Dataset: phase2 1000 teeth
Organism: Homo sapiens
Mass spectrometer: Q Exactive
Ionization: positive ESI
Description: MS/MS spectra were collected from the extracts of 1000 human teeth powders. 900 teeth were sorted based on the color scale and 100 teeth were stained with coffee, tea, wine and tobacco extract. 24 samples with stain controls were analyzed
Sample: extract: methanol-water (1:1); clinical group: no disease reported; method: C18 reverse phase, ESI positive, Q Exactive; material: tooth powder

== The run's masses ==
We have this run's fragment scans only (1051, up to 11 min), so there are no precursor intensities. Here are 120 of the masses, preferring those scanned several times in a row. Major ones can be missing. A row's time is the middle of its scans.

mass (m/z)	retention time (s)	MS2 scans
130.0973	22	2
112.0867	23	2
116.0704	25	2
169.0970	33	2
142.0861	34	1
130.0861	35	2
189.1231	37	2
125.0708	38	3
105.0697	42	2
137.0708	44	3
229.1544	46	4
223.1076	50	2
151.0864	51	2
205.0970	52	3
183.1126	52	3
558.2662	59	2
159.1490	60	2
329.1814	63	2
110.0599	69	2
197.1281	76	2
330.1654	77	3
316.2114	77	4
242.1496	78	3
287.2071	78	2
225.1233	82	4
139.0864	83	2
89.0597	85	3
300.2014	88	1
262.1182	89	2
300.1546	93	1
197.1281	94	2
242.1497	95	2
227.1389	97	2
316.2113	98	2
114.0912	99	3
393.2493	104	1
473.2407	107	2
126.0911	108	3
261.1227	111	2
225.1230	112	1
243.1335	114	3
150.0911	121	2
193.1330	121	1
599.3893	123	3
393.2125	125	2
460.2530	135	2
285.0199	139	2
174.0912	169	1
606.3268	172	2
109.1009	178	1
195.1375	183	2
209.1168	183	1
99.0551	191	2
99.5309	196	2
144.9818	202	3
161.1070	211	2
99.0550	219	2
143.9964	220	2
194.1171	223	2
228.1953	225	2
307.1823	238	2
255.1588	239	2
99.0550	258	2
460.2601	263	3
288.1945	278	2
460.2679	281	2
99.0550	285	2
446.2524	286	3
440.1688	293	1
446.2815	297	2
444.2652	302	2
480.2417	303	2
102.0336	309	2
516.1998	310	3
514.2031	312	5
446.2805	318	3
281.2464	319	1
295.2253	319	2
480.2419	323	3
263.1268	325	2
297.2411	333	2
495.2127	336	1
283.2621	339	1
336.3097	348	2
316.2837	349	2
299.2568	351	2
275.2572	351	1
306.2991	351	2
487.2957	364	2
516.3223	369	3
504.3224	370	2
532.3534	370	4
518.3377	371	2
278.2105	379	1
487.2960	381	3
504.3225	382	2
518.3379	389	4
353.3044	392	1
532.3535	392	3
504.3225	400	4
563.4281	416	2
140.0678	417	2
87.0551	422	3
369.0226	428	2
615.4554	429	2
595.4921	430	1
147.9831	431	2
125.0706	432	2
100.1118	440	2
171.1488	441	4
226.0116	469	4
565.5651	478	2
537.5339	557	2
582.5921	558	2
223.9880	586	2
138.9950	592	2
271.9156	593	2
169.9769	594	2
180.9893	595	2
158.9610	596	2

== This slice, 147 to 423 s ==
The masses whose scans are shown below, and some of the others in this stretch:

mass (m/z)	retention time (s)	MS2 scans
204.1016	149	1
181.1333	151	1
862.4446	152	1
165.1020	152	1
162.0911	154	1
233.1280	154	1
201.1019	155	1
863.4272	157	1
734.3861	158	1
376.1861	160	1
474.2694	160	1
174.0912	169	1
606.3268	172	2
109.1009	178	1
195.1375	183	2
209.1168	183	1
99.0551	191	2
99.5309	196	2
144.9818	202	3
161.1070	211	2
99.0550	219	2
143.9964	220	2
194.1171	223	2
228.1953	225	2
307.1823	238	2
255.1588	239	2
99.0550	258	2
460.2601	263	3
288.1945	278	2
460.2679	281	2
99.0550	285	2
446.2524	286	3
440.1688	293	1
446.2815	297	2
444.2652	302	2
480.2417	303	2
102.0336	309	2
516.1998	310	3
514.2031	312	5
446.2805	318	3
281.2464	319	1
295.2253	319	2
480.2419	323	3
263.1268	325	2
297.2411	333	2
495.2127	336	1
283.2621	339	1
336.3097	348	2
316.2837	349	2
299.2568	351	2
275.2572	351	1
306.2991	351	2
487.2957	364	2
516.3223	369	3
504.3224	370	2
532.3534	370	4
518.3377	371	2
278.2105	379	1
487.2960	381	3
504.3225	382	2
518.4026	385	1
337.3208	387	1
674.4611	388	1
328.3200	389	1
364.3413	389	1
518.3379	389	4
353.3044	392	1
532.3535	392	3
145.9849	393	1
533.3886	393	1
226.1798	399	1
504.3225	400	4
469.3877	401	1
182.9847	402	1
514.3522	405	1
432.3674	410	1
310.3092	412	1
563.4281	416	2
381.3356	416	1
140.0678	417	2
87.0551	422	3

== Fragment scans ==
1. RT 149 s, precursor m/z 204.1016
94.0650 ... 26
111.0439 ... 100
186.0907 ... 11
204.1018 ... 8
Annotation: Assigned product ions: 186.0907 C12H12NO+, 111.0439 C6H7O2+, 94.0650 C6H8N+. Ion formula C12H14NO2+; adduct and structure open. Confidence 0.99.
Structure candidates for C12H13NO2 [M+H]+, most likely first: [5-(anilinomethyl)furan-2-yl]methanol, OCc1ccc(CNc2ccccc2)o1, p=0.18; none of these, p=0.82

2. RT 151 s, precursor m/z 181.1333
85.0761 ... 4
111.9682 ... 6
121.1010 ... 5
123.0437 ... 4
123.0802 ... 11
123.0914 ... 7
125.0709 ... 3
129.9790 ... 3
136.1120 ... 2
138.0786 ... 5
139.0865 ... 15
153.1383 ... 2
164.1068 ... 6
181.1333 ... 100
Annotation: Fragments: 164.1068 C10H14NO+, 139.0865 C7H11N2O+, 123.0914 C7H11N2+, 123.0802 C8H11O+. Likely formula C10H16N2O ([M+H]+, ion C10H17N2O+). Confidence 0.86.

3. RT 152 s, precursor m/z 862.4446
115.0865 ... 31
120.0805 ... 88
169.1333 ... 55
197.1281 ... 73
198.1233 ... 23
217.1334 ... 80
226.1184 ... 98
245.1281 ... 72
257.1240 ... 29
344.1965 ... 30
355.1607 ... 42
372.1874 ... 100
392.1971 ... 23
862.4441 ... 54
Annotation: Fragment formulas: 226.1184 C10H16N3O3+, 217.1334 C13H17N2O+, 120.0805 C8H10N+. Likely formula C43H59N9O10 ([M+H]+, ion C43H60N9O10+). Confidence 0.94.
Structure candidates for C43H59N9O10 [M+H]+, most likely first: CC(C)C(N)C(=O)N1CCCC1C(=O)NC(Cc1ccccc1)C(=O)NC(Cc1ccccc1)C(=O)N1CCCC1C(=O)NC(CCC(N)=O)C(=O)NC(CCC(N)=O)C(=O)O (in silico), p=0.21; none of these, p=0.79

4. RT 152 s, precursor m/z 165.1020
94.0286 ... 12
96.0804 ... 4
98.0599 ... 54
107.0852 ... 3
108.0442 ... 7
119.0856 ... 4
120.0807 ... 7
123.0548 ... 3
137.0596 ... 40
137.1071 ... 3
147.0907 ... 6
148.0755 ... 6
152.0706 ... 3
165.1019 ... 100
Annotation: Assigned product ions: 98.0599 C5H8NO+, 94.0286 C5H4NO+. Ion formula C9H13N2O+; adduct and structure open. Confidence 0.93.

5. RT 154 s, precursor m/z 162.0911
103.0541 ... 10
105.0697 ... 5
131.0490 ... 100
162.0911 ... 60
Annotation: Assigned ions: 131.0490 C9H7O+, 103.0541 C8H7+. Ion formula C10H12NO+; adduct and structure open. Confidence 1.00.

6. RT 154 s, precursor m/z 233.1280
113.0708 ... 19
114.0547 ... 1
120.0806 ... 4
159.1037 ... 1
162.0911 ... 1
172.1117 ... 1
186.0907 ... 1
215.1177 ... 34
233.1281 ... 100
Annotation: Fragments: 215.1177 C13H15N2O+, 172.1117 C12H14N+, 120.0806 C8H10N+, 113.0708 C5H9N2O+. Likely formula C13H16N2O2 ([M+H]+, ion C13H17N2O2+). Confidence 0.73.

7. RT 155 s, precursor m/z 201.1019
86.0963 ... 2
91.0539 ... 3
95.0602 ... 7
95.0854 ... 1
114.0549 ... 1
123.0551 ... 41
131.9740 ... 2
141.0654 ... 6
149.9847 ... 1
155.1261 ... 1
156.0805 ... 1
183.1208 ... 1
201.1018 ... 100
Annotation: Fragments: 123.0551 C6H7N2O+, 95.0602 C5H7N2+, 91.0539 C7H7+. Likely formula C12H12N2O ([M+H]+, ion C12H13N2O+). Confidence 0.97.
Structure candidates for C12H12N2O [M+H]+, most likely first: 3-benzyl-5-methyl-1H-pyrazin-2-one, Cc1c[nH]c(=O)c(Cc2ccccc2)n1, p=0.19; Cc1cnc(Cc2ccccc2)c(=O)[nH]1 (in silico), p=0.04; none of these, p=0.77

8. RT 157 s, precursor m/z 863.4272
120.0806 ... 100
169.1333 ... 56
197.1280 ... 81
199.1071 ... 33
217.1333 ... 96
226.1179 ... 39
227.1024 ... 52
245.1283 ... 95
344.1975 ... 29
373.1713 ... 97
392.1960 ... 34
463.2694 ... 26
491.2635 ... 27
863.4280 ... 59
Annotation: Fragment formulas: 245.1283 C14H17N2O2+, 217.1333 C13H17N2O+, 197.1280 C10H17N2O2+, 120.0806 C8H10N+. Likely formula C43H58N8O11 ([M+H]+, ion C43H59N8O11+). Confidence 0.97. Class: Peptidomimetics.

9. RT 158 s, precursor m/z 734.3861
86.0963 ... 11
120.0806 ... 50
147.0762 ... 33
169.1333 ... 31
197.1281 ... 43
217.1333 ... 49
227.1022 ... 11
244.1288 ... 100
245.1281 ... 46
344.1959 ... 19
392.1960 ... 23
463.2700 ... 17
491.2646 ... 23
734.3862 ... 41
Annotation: Peaks explained: 245.1281 C14H17N2O2+, 217.1333 C13H17N2O+, 120.0806 C8H10N+. Likely formula C38H51N7O8 ([M+H]+, ion C38H52N7O8+). Confidence 0.95.
Structure candidates for C38H51N7O8 [M+H]+, most likely first: CC(C)C(N)C(=O)N1CCCC1C(=O)NC(Cc1ccccc1)C(=O)NC(Cc1ccccc1)C(=O)N1CCCC1C(=O)NC(CCC(N)=O)C(=O)O (in silico), p=0.21; none of these, p=0.79

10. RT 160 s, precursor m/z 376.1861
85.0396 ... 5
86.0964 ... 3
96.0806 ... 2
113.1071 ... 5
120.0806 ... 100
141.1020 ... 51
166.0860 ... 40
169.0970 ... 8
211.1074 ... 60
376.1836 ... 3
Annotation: Assigned ions: 211.1074 C10H15N2O3+, 169.0970 C8H13N2O2+, 166.0860 C9H12NO2+, 141.1020 C7H13N2O+, 120.0806 C8H10N+, 113.1071 C6H13N2+. Likely formula C19H25N3O5 ([M+H]+, ion C19H26N3O5+). Confidence 0.98.
Structure candidates for C19H25N3O5 [M+H]+, most likely first: CC(C)CC1NC(=O)C(CC(=O)NC(Cc2ccccc2)C(=O)O)NC1=O (in silico), p=0.22; none of these, p=0.78

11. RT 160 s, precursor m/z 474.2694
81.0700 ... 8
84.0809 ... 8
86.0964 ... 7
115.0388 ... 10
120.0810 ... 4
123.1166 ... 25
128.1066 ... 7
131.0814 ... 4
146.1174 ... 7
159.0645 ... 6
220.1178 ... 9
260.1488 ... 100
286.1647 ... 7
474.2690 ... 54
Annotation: Likely formula C23H39NO9 ([M+H]+, ion C23H40NO9+). Confidence 0.94.
Structure candidates for C23H39NO9 [M+H]+, most likely first: COC(=O)CCC(=O)OCCOCCN1C(C)(C)CC(OC(=O)CCC(=O)OC)CC1(C)C (in silico), p=0.22; none of these, p=0.78

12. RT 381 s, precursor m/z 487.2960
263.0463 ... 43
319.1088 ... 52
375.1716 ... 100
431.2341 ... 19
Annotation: Neutral losses: C4H8 to 431.2341. Peaks explained: 431.2341 C25H36O4P+, 375.1716 C21H28O4P+, 319.1088 C17H20O4P+, 263.0463 C13H12O4P+. Tentatively CC(C)(C)c1cc2c(c(C(C)(C)C)c1)OP(=O)(O)Oc1c(cc(C(C)(C)C)cc1C(C)(C)C)C2 (C29H43O4P, [M+H]+). Confidence 0.54.
Structure candidates for C29H43O4P [M+H]+, most likely first: CC(C)(C)c1cc2c(c(C(C)(C)C)c1)OP(=O)(O)Oc1c(cc(C(C)(C)C)cc1C(C)(C)C)C2, p=0.54; CC(C)(C)c1ccc2c(C(C)(C)C)c1Cc1c(C(C)(C)C)ccc(c1C(C)(C)C)OP(=O)(O)O2, p=0.04; COP1(=O)Oc2c(cc(C(C)(C)C)cc2C(C)(C)C)-c2cc(C(C)(C)C)cc(C(C)(C)C)c2O1, p=0.04; CC(C)(C)c1cc2c(c(C(C)(C)C)c1)Cc1c(cc(C(C)(C)C)cc1C(C)(C)C)OP(=O)(O)O2, p=0.04; none of these, p=0.34

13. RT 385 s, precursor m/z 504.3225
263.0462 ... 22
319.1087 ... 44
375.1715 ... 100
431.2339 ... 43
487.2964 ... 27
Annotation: Appears at about the same time as scan 12, and the two masses fit one molecule, C29H43O4P, as [M+H]+ there and [M+NH4]+ here. Neutral losses: NH3 to 487.2964. Assigned product ions: 375.1715 C21H28O4P+, 319.1087 C17H20O4P+. Tentatively CC(C)(C)c1cc2c(c(C(C)(C)C)c1)OP(=O)(O)Oc1c(cc(C(C)(C)C)cc1C(C)(C)C)C2 (C29H43O4P, [M+NH4]+). Confidence 0.63.
Structure candidates for C29H43O4P [M+NH4]+, most likely first: CC(C)(C)c1cc2c(c(C(C)(C)C)c1)OP(=O)(O)Oc1c(cc(C(C)(C)C)cc1C(C)(C)C)C2, p=0.63; none of these, p=0.37

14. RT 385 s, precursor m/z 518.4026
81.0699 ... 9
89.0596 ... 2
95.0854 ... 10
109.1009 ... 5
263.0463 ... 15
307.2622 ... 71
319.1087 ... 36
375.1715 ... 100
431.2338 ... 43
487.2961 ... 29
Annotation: Fragments: 109.1009 C8H13+, 95.0854 C7H11+, 81.0699 C6H9+. Best ion formula, uncertain: C28H56NO7+. Some main peaks are unassigned, so the spectrum may be mixed.

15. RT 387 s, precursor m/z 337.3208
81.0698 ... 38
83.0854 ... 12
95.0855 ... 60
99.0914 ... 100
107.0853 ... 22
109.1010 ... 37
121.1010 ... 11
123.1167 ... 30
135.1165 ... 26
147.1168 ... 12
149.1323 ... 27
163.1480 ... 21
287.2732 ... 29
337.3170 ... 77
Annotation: Fragment formulas: 149.1323 C11H17+, 123.1167 C9H15+, 109.1010 C8H13+, 99.0914 C5H11N2+, 95.0855 C7H11+, 81.0698 C6H9+. Best ion formula, uncertain: C21H41N2O+. Confidence 0.63.

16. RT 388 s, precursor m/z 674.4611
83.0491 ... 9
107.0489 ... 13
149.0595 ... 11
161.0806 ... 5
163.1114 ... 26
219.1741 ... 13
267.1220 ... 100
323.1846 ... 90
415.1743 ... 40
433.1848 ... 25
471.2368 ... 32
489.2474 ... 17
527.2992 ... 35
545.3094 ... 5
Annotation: Fragment formulas: 489.2474 C27H37O8+, 433.1848 C23H29O8+, 323.1846 C18H27O5+, 267.1220 C14H19O5+, 219.1741 C15H23O+, 163.1114 C11H15O+. Likely CC(C)(C)c1cc(CCC(=O)OCC(CO)(CO)COC(=O)CCc2cc(C(C)(C)C)c(O)c(C(C)(C)C)c2)cc(C(C)(C)C)c1O (C39H60O8, [M+NH4]+). Confidence 0.77. Class: Benzene and substituted derivatives.
Structure candidates for C39H60O8 [M+NH4]+, most likely first: CC(C)(C)c1cc(CCC(=O)OCC(CO)(CO)COC(=O)CCc2cc(C(C)(C)C)c(O)c(C(C)(C)C)c2)cc(C(C)(C)C)c1O, p=0.77; none of these, p=0.23

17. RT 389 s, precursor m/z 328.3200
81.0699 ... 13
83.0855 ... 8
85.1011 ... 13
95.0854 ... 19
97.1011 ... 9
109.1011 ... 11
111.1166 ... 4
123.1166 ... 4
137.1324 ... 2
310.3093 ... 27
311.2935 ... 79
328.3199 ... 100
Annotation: Neutral losses: NH3 to 311.2935, H2O to 310.3093. Fragments: 311.2935 C20H39O2+, 310.3093 C20H40NO+, 95.0854 C7H11+, 85.1011 C6H13+. [M+H]+ of C20H41NO2; probably NAE 18:0, CCCCCCCCCCCCCCCCCC(=O)NCCO or a near isomer. Confidence 0.82.

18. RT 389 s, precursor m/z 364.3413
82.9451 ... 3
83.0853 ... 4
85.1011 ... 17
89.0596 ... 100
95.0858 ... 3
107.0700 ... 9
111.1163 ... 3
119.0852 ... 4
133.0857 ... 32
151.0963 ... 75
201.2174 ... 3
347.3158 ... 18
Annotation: Neutral losses: NH3 to 347.3158. Fragments: 347.3158 C20H43O4+, 151.0963 C6H15O4+, 107.0700 C4H11O3+, 85.1011 C6H13+. Tentatively 2-[2-(2-tetradecoxyethoxy)ethoxy]ethanol, CCCCCCCCCCCCCCOCCOCCOCCO or a related isomer (C20H42O4, [M+NH4]+). Confidence 0.61.

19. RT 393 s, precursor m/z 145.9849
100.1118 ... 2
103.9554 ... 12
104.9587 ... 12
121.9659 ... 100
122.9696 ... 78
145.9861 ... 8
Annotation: Likely inorganic or metal-containing ion. Confidence 0.80.

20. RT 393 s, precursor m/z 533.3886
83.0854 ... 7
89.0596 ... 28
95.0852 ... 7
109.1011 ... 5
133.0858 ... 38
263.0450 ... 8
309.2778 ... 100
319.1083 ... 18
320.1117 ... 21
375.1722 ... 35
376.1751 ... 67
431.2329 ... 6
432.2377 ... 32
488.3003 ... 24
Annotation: Low-mass fragments fit 133.0858 C6H13O3+, 95.0852 C7H11+, 89.0596 C4H9O2+, 83.0854 C6H11+. Often a marker: 133.0858 (polyethylene glycol unit), 89.0596 (polyethylene glycol unit); isomers are possible. No confident formula. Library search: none.

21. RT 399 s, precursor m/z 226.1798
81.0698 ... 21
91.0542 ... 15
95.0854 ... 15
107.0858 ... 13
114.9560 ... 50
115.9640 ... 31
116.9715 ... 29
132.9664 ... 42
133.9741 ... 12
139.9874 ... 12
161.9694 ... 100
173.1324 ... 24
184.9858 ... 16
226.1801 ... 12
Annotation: Best ion formula, uncertain: C13H24NO2+. This scan alone may not settle the call. Some main peaks are unassigned, so the spectrum may be mixed.

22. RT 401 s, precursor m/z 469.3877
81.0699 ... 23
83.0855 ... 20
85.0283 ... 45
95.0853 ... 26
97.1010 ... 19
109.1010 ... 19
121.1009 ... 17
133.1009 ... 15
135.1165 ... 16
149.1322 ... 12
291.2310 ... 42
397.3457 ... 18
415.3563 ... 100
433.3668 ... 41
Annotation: Neutral losses: 2 H2O to 433.3668, 3 H2O to 415.3563. Assigned product ions: 415.3563 C28H47O2+, 85.0283 C4H5O2+. Best ion formula, uncertain: C28H53O5+. Confidence 0.71.

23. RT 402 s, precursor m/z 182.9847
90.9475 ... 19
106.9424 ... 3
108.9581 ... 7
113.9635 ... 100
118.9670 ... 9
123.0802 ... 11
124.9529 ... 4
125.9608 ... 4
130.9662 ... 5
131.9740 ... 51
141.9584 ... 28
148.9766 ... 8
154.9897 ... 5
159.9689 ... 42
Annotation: Likely inorganic or metal-containing ion. Confidence 0.80.

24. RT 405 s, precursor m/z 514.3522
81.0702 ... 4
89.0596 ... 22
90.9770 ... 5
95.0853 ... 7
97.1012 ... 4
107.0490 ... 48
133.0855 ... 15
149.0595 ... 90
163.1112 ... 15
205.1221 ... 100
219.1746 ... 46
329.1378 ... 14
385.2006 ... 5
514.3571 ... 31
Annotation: Fragments: 205.1221 C13H17O2+, 149.0595 C9H9O2+, 107.0490 C7H7O+. Likely formula C31H44O5 ([M+NH4]+, ion C31H48NO5+). Confidence 0.87.
Structure candidates for C31H44O5 [M+NH4]+, most likely first: Cc1cc(CCC(=O)O)cc(C(C)(C)C)c1OC(=O)CCc1cc(C(C)(C)C)c(O)c(C(C)(C)C)c1, p=0.15; none of these, p=0.85

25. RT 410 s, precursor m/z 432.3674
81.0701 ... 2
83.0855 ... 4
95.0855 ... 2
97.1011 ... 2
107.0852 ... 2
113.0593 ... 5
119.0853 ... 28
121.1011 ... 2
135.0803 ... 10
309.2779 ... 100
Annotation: Fragment formulas: 135.0803 C9H11O+, 119.0853 C9H11+. Likely formula C24H46O5 ([M+NH4]+, ion C24H50NO5+). Some main peaks are unassigned, so the spectrum may be mixed.

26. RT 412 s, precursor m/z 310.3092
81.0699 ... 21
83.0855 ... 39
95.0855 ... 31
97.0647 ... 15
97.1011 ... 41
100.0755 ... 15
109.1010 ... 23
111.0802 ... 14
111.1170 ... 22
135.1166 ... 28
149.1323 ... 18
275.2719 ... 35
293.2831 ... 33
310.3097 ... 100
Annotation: Neutral losses: NH3 to 293.2831, H2O + NH3 to 275.2719. Peaks explained: 275.2719 C20H35+, 97.1011 C7H13+, 83.0855 C6H11+. Likely formula C20H39NO ([M+H]+, ion C20H40NO+). Confidence 0.81.

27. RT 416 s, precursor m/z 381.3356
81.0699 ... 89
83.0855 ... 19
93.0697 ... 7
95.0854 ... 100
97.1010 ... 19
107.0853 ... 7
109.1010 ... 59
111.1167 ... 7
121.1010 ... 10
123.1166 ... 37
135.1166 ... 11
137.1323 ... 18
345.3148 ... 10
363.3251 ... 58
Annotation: Neutral losses: H2O to 363.3251, 2 H2O to 345.3148. Assigned ions: 95.0854 C7H11+, 81.0699 C6H9+. A weak lead: FA 24:1;O2, C24H46O4, [M+H-H2O]+. Confidence 0.67.

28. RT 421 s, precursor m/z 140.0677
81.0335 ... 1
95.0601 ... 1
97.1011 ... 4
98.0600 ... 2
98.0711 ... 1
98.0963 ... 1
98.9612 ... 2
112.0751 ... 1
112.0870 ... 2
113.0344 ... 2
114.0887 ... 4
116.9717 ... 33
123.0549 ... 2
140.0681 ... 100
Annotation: Likely inorganic or metal-containing ion. This scan alone may not settle the call. Confidence 0.78.

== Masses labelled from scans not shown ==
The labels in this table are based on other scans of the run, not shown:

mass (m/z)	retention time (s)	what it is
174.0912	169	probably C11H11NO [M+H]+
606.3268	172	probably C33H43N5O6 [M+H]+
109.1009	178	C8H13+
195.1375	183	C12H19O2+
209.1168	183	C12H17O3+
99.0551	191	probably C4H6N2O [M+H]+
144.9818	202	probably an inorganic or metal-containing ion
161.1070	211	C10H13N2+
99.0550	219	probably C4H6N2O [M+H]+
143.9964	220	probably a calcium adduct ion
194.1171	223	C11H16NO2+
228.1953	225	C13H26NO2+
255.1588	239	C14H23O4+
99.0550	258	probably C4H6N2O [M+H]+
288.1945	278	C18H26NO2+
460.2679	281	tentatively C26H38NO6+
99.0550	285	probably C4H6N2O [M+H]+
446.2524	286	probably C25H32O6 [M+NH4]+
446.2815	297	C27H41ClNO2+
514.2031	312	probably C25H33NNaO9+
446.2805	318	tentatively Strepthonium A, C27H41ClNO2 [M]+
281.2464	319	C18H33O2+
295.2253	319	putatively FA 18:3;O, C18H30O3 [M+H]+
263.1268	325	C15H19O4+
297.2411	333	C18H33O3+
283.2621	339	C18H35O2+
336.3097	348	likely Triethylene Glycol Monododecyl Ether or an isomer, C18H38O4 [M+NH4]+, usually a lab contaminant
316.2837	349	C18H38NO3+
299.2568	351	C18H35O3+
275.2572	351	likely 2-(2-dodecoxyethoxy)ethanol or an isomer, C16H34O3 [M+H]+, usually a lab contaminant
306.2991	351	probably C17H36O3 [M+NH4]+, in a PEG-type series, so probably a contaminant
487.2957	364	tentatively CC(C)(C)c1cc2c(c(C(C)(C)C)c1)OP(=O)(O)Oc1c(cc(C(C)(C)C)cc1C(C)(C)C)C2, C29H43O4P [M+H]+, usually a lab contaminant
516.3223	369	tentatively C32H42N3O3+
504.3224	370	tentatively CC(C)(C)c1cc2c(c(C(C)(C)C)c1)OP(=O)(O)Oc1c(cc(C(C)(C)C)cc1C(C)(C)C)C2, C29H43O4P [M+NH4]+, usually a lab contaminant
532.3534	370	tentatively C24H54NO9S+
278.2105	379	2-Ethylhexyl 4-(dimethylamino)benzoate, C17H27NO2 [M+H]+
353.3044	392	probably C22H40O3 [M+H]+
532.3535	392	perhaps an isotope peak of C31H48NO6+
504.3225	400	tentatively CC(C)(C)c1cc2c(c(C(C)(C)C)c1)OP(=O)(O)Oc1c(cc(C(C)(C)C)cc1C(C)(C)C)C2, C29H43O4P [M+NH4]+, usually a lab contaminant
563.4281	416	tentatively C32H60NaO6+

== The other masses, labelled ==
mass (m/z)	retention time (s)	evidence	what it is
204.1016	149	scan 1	C12H14NO2+
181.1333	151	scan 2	probably C10H16N2O [M+H]+
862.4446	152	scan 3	probably C43H59N9O10 [M+H]+
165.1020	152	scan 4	C9H13N2O+
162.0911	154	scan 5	C10H12NO+
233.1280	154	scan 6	probably C13H16N2O2 [M+H]+
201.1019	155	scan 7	probably C12H12N2O [M+H]+
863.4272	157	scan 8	probably C43H58N8O11 [M+H]+
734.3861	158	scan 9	probably C38H51N7O8 [M+H]+
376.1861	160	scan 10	probably C19H25N3O5 [M+H]+
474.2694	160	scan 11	probably C23H39NO9 [M+H]+
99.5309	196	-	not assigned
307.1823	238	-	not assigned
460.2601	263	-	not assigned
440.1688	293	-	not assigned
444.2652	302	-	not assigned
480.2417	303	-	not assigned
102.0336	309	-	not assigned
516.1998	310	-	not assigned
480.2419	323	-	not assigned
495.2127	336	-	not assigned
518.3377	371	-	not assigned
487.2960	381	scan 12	tentatively CC(C)(C)c1cc2c(c(C(C)(C)C)c1)OP(=O)(O)Oc1c(cc(C(C)(C)C)cc1C(C)(C)C)C2, C29H43O4P [M+H]+, usually a lab contaminant
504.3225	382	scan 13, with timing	probably [M+NH4]+ of the molecule that gives 487.2960 (C29H43O4P), usually a lab contaminant
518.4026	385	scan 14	tentatively C28H56NO7+ (the spectrum may be mixed)
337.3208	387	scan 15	tentatively C21H41N2O+
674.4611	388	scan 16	likely CC(C)(C)c1cc(CCC(=O)OCC(CO)(CO)COC(=O)CCc2cc(C(C)(C)C)c(O)c(C(C)(C)C)c2)cc(C(C)(C)C)c1O, C39H60O8 [M+NH4]+, usually a lab contaminant
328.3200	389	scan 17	likely NAE 18:0 or an isomer, C20H41NO2 [M+H]+
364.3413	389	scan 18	tentatively 2-[2-(2-tetradecoxyethoxy)ethoxy]ethanol or an isomer, C20H42O4 [M+NH4]+, usually a lab contaminant
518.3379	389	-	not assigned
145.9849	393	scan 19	probably an inorganic or metal-containing ion
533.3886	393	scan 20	not assigned
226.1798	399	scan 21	tentatively C13H24NO2+ (the spectrum may be mixed)
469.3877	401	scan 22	tentatively C28H53O5+
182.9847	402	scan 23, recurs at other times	probably an inorganic or metal-containing ion (perhaps background, or a peak's tail)
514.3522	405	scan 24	probably C31H44O5 [M+NH4]+
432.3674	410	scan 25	probably C24H46O5 [M+NH4]+ (the spectrum may be mixed)
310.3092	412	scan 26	probably C20H39NO [M+H]+
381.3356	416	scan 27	tentatively FA 24:1;O2, C24H46O4 [M+H-H2O]+
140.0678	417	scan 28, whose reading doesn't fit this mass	not assigned
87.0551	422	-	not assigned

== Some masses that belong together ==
- At 381 s, 2 masses probably come from one molecule, tentatively CC(C)(C)c1cc2c(c(C(C)(C)C)c1)OP(=O)(O)Oc1c(cc(C(C)(C)C)cc1C(C)(C)C)C2 (C29H43O4P), usually a lab contaminant: 487.2960 [M+H]+ and 504.3225 [M+NH4]+.